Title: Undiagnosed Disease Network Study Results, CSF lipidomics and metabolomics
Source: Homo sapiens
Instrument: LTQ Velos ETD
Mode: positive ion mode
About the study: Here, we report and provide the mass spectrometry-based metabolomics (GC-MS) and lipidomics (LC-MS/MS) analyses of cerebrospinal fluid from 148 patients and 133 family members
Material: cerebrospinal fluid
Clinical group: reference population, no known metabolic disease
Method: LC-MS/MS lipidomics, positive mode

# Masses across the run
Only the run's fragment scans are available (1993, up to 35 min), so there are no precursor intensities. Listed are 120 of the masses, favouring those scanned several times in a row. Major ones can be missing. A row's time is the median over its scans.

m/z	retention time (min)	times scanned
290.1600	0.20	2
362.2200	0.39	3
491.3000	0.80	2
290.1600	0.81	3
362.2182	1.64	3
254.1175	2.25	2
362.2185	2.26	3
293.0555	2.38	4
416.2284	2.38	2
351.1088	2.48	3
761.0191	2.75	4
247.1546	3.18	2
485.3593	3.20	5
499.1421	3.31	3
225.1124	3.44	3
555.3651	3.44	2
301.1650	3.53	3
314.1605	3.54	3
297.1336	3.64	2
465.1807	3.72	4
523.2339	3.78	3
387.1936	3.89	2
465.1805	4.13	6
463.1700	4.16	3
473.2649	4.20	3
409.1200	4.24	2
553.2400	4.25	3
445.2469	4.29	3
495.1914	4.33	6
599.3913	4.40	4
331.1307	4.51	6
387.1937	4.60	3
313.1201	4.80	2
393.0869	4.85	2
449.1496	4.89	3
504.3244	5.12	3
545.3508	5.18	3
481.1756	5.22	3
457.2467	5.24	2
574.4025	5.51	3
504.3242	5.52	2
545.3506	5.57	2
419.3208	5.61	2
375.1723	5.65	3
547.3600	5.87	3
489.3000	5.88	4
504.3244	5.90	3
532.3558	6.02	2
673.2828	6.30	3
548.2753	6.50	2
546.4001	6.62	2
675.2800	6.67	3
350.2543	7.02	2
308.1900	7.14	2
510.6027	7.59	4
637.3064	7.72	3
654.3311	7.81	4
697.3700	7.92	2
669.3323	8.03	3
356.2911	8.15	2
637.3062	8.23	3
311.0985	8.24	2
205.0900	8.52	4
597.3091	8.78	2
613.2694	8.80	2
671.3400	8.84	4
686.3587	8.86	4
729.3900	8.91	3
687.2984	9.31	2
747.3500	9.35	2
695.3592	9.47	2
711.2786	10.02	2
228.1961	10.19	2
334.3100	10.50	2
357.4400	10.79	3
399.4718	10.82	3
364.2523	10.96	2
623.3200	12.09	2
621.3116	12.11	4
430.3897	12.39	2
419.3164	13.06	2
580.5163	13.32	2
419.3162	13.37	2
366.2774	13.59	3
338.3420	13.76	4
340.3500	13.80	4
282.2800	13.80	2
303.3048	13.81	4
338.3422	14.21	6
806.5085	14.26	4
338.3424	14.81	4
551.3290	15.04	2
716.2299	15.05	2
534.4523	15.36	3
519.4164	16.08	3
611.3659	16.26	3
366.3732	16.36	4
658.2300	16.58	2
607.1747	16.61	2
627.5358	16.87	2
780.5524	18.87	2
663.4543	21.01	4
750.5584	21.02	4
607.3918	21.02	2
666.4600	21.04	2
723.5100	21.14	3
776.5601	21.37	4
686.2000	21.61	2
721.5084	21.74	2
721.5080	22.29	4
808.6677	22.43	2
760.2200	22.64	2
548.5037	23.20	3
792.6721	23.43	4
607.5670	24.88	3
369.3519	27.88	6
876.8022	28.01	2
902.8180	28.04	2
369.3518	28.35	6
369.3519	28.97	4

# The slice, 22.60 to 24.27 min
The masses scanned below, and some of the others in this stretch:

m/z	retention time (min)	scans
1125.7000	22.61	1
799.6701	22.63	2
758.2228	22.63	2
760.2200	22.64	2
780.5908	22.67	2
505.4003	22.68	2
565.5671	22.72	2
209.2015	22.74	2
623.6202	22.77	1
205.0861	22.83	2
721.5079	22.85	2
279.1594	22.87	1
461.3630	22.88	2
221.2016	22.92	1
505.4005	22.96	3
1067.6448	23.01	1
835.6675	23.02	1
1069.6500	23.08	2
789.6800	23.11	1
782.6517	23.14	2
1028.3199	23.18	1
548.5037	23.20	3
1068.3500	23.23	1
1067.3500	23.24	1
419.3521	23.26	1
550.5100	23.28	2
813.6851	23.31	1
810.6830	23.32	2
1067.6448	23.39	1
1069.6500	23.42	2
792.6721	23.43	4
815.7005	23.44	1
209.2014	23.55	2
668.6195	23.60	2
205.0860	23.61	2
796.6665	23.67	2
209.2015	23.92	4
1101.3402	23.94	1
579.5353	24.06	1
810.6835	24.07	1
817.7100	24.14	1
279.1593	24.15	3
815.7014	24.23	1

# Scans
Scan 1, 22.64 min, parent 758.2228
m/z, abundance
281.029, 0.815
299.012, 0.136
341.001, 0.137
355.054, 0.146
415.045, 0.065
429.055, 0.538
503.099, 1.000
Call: Likely siloxane background ion. A better scan would help confirm this.

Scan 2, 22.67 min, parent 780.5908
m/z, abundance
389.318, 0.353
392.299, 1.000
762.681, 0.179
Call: Best ion formula, uncertain: C45H83NO7P+. A better scan would help confirm this.

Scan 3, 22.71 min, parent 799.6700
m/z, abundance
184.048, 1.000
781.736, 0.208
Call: Composition C46H92N2O6P+; not identified further. A better scan would help confirm this.

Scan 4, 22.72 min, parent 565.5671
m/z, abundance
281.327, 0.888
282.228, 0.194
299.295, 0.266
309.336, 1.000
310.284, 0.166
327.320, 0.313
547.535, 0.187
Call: Composition C36H73N2O2+; not identified further. A better scan would help confirm this.

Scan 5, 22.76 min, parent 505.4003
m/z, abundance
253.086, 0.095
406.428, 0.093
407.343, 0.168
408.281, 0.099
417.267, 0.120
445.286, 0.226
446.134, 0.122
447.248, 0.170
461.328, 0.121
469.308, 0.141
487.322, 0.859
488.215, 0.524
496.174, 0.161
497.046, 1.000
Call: Best ion formula, uncertain: C30H53N2O4+. A better scan would help confirm this. Much of the strong signal is not assigned to this ion.

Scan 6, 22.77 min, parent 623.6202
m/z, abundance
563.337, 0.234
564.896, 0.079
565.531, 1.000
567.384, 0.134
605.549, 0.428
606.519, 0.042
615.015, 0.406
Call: Likely inorganic or metal-containing ion. A better scan would help confirm this.

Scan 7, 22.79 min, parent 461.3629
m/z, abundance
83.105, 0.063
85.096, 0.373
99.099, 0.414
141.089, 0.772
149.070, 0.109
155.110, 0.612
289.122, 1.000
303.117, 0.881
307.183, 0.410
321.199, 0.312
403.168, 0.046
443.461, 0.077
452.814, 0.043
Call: Composition C29H49O4+; not identified further. A better scan would help confirm this. Much of the strong signal is not assigned to this ion.

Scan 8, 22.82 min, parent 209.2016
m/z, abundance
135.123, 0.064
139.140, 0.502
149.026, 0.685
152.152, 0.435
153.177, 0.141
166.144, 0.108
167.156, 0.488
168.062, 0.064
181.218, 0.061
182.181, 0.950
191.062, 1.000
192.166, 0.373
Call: Composition C13H25N2+; not identified further. A better scan would help confirm this. Much of the strong signal is not assigned to this ion.

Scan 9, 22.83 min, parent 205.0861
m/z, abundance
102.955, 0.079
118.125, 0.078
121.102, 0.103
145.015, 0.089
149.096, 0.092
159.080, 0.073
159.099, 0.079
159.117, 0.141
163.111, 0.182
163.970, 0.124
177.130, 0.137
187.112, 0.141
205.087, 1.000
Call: Best ion formula, uncertain: C12H13O3+. A better scan would help confirm this.

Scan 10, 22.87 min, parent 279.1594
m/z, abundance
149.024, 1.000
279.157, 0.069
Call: Likely formula C16H22O4 ([M+H]+, ion C16H23O4+). A better scan would help confirm this.
Chance of each structure for C16H22O4 [M+H]+:
- Dibutyl phthalate, CCCCOC(=O)c1ccccc1C(=O)OCCCC, p=27%
- Diisobutyl phthalate, CC(C)COC(=O)c1ccccc1C(=O)OCC(C)C, p=6%
- Octyl hydrogen phthalate, CCCCCCCCOC(=O)c1ccccc1C(=O)O, p=5%
- other, p=62%
Peak assignments:
- m/z 149.024 C8H5O3+
- m/z 279.157 C16H23O4+ precursor

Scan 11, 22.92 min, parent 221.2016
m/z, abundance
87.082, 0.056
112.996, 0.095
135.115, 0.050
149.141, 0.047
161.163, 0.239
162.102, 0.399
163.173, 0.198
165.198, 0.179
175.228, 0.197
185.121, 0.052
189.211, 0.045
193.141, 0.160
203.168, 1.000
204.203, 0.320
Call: Best ion formula, uncertain: C14H25N2+.

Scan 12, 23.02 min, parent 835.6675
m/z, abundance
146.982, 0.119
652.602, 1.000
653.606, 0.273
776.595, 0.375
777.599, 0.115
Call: Likely formula C47H93N2O6P ([M+Na]+, ion C47H93N2NaO6P+).
Peak assignments:
- m/z 146.982 C2H5NaO4P+
- m/z 776.595 C44H84NNaO6P+ (C3H9N lost)

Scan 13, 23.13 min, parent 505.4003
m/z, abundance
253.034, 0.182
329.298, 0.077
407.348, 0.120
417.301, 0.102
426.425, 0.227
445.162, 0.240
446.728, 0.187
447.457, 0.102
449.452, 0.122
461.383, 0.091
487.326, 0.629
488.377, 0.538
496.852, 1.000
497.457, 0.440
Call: Best ion formula, uncertain: C30H53N2O4+. A better scan would help confirm this.

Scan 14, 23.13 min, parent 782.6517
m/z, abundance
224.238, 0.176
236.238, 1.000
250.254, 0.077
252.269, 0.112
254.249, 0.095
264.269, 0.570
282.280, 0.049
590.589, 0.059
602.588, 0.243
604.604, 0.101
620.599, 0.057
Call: Level 3: HexCer 40:2;O2 | C46H87NO8 | [M+H]+. Only the total of carbons and double bonds is known.
Peak assignments:
- m/z 224.238 C15H30N+
- m/z 236.238 C16H30N+
- m/z 250.254 C17H32N+
- m/z 252.269 C17H34N+
- m/z 254.249 C16H32NO+
- m/z 264.269 C18H34N+
- m/z 282.280 C18H36NO+
- m/z 590.589 C39H76NO2+
- m/z 602.588 C40H76NO2+
- m/z 604.604 C40H78NO2+
- m/z 620.599 C40H78NO3+

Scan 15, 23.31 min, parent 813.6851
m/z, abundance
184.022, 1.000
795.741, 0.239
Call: Best ion formula, uncertain: C47H94N2O6P+. A better scan would help confirm this. Much of the strong signal is not assigned to this ion.

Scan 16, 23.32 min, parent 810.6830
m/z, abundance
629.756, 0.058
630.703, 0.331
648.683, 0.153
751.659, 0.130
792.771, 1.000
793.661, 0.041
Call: Composition C48H92NO8+; not identified further. A better scan would help confirm this. Much of the strong signal is not assigned to this ion.

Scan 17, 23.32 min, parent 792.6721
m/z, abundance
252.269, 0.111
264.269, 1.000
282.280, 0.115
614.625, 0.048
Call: Probably HexCer 42:2;O2, C48H91NO8, as [M+H-H2O]+.
Peak assignments:
- m/z 252.269 C17H34N+
- m/z 264.269 C18H34N+
- m/z 282.280 C18H36NO+
- m/z 614.625 C42H80NO+

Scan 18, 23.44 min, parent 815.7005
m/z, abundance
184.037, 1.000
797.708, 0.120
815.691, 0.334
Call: Best ion formula, uncertain: C47H96N2O6P+.
Peak assignments:
- m/z 184.037 C4H11NO5P+

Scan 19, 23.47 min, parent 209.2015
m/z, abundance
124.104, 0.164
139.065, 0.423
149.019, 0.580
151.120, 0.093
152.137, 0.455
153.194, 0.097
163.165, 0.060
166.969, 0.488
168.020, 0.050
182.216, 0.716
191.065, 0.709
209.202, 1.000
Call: Composition C13H25N2+; not identified further. A better scan would help confirm this.

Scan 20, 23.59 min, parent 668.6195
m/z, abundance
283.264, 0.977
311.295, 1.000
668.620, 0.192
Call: Best ion formula, uncertain: C41H82NO5+.
Peak assignments:
- m/z 283.264 C18H35O2+
- m/z 311.295 C20H39O2+
- m/z 668.620 C41H82NO5+ precursor

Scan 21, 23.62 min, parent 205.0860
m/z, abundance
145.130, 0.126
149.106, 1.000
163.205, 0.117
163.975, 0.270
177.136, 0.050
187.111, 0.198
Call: Best ion formula, uncertain: C12H13O3+. A better scan would help confirm this. Much of the strong signal is not assigned to this ion.

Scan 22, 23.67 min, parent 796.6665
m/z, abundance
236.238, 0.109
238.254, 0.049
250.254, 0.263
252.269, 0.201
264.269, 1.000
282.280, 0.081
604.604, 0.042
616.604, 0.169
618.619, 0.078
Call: Level 3: HexCer 18:1;O2/23:1 | C47H89NO8 | [M+H]+.
Peak assignments:
- m/z 236.238 C16H30N+
- m/z 238.254 C16H32N+
- m/z 250.254 C17H32N+
- m/z 252.269 C17H34N+
- m/z 264.269 C18H34N+
- m/z 282.280 C18H36NO+
- m/z 604.604 C40H78NO2+
- m/z 616.604 C41H78NO2+
- m/z 618.619 C41H80NO2+

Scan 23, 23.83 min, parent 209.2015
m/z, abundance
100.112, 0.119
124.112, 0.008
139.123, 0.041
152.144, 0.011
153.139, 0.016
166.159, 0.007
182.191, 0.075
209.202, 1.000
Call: Likely formula C13H24N2 ([M+H]+, ion C13H25N2+).
Peak assignments:
- m/z 100.112 C6H14N+
- m/z 124.112 C8H14N+ (C5H11N lost)
- m/z 139.123 C8H15N2+ (C5H10 lost)
- m/z 152.144 C10H18N+ (C3H7N lost)
- m/z 153.139 C9H17N2+ (C4H8 lost)
- m/z 166.159 C11H20N+ (C2H5N lost)
- m/z 182.191 C12H24N+ (HCN lost)
- m/z 209.202 C13H25N2+ precursor

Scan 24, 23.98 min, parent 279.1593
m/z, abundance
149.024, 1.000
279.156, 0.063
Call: Likely formula C16H22O4 ([M+H]+, ion C16H23O4+). Class: Benzene and substituted derivatives.
Chance of each structure for C16H22O4 [M+H]+:
- Octyl hydrogen phthalate, CCCCCCCCOC(=O)c1ccccc1C(=O)O, p=28%
- Dibutyl phthalate, CCCCOC(=O)c1ccccc1C(=O)OCCCC, p=7%
- Diisobutyl phthalate, CC(C)COC(=O)c1ccccc1C(=O)OCC(C)C, p=6%
- other, p=59%
Peak assignments:
- m/z 149.024 C8H5O3+

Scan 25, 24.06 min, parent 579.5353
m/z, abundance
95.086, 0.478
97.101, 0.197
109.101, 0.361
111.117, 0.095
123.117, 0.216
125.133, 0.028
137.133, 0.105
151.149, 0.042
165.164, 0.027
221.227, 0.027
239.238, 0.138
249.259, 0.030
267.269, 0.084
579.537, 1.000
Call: Composition C37H71O4+; not identified further.
Peak assignments:
- m/z 95.086 C7H11+
- m/z 97.101 C7H13+
- m/z 109.101 C8H13+
- m/z 111.117 C8H15+
- m/z 123.117 C9H15+
- m/z 125.133 C9H17+
- m/z 137.133 C10H17+
- m/z 151.149 C11H19+
- m/z 165.164 C12H21+
- m/z 221.227 C16H29+
- m/z 239.238 C16H31O+
- m/z 249.259 C18H33+
- m/z 267.269 C18H35O+
- m/z 579.537 C37H71O4+ precursor

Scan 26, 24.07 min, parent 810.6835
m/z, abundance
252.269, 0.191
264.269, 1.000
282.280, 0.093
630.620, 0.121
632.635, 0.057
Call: hexosylceramide; HexCer 18:1;O2/24:1; C48H91NO8; [M+H]+. Double-bond positions are not determined.
Peak assignments:
- m/z 252.269 C17H34N+
- m/z 264.269 C18H34N+
- m/z 282.280 C18H36NO+
- m/z 630.620 C42H80NO2+
- m/z 632.635 C42H82NO2+

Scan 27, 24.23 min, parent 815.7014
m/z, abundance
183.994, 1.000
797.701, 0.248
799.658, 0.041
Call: Best ion formula, uncertain: C47H96N2O6P+.

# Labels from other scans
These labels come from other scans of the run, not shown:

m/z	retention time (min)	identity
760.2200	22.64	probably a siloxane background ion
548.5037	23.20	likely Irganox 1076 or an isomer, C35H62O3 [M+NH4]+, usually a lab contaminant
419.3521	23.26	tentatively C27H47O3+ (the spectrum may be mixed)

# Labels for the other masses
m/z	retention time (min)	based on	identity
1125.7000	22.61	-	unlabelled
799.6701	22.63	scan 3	probably C46H92N2O6P+
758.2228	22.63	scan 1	probably a siloxane background ion
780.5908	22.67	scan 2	tentatively C45H83NO7P+
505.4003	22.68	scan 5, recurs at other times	tentatively C30H53N2O4+ (the spectrum may be mixed) (perhaps background, or a peak's tail)
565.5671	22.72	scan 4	probably C36H73N2O2+
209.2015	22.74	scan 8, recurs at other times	probably C13H25N2+ (the spectrum may be mixed) (perhaps background, or a peak's tail)
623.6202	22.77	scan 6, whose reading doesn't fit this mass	unlabelled
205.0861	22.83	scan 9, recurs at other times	tentatively C12H13O3+ (perhaps background, or a peak's tail)
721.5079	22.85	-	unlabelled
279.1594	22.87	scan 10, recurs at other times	probably C16H22O4 [M+H]+ (perhaps background, or a peak's tail)
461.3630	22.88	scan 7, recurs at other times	probably C29H49O4+ (the spectrum may be mixed) (perhaps background, or a peak's tail)
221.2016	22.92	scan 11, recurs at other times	tentatively C14H25N2+ (perhaps background, or a peak's tail)
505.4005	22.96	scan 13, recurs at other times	tentatively C30H53N2O4+ (perhaps background, or a peak's tail)
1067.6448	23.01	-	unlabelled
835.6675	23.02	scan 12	probably C47H93N2O6P [M+Na]+
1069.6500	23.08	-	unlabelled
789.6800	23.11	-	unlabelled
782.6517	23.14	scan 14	HexCer 40:2;O2, C46H87NO8 [M+H]+
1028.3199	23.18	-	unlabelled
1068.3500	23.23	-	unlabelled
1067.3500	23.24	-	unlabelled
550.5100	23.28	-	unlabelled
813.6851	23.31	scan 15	tentatively C47H94N2O6P+ (the spectrum may be mixed)
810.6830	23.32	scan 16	probably C48H92NO8+ (the spectrum may be mixed)
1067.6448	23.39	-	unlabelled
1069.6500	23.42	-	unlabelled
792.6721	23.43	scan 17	likely HexCer 42:2;O2, C48H91NO8 [M+H-H2O]+
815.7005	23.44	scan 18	tentatively C47H96N2O6P+
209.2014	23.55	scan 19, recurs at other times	probably C13H25N2+ (perhaps background, or a peak's tail)
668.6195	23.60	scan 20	tentatively C41H82NO5+
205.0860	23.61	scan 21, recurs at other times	tentatively C12H13O3+ (the spectrum may be mixed) (perhaps background, or a peak's tail)
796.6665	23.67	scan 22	HexCer 18:1;O2/23:1, C47H89NO8 [M+H]+
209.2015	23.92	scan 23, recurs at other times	probably C13H24N2 [M+H]+ (perhaps background, or a peak's tail)
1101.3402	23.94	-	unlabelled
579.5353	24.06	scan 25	C37H71O4+
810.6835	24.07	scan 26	HexCer 18:1;O2/24:1, C48H91NO8 [M+H]+
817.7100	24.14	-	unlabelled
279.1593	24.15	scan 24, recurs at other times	probably C16H22O4 [M+H]+ (perhaps background, or a peak's tail)
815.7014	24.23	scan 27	tentatively C47H96N2O6P+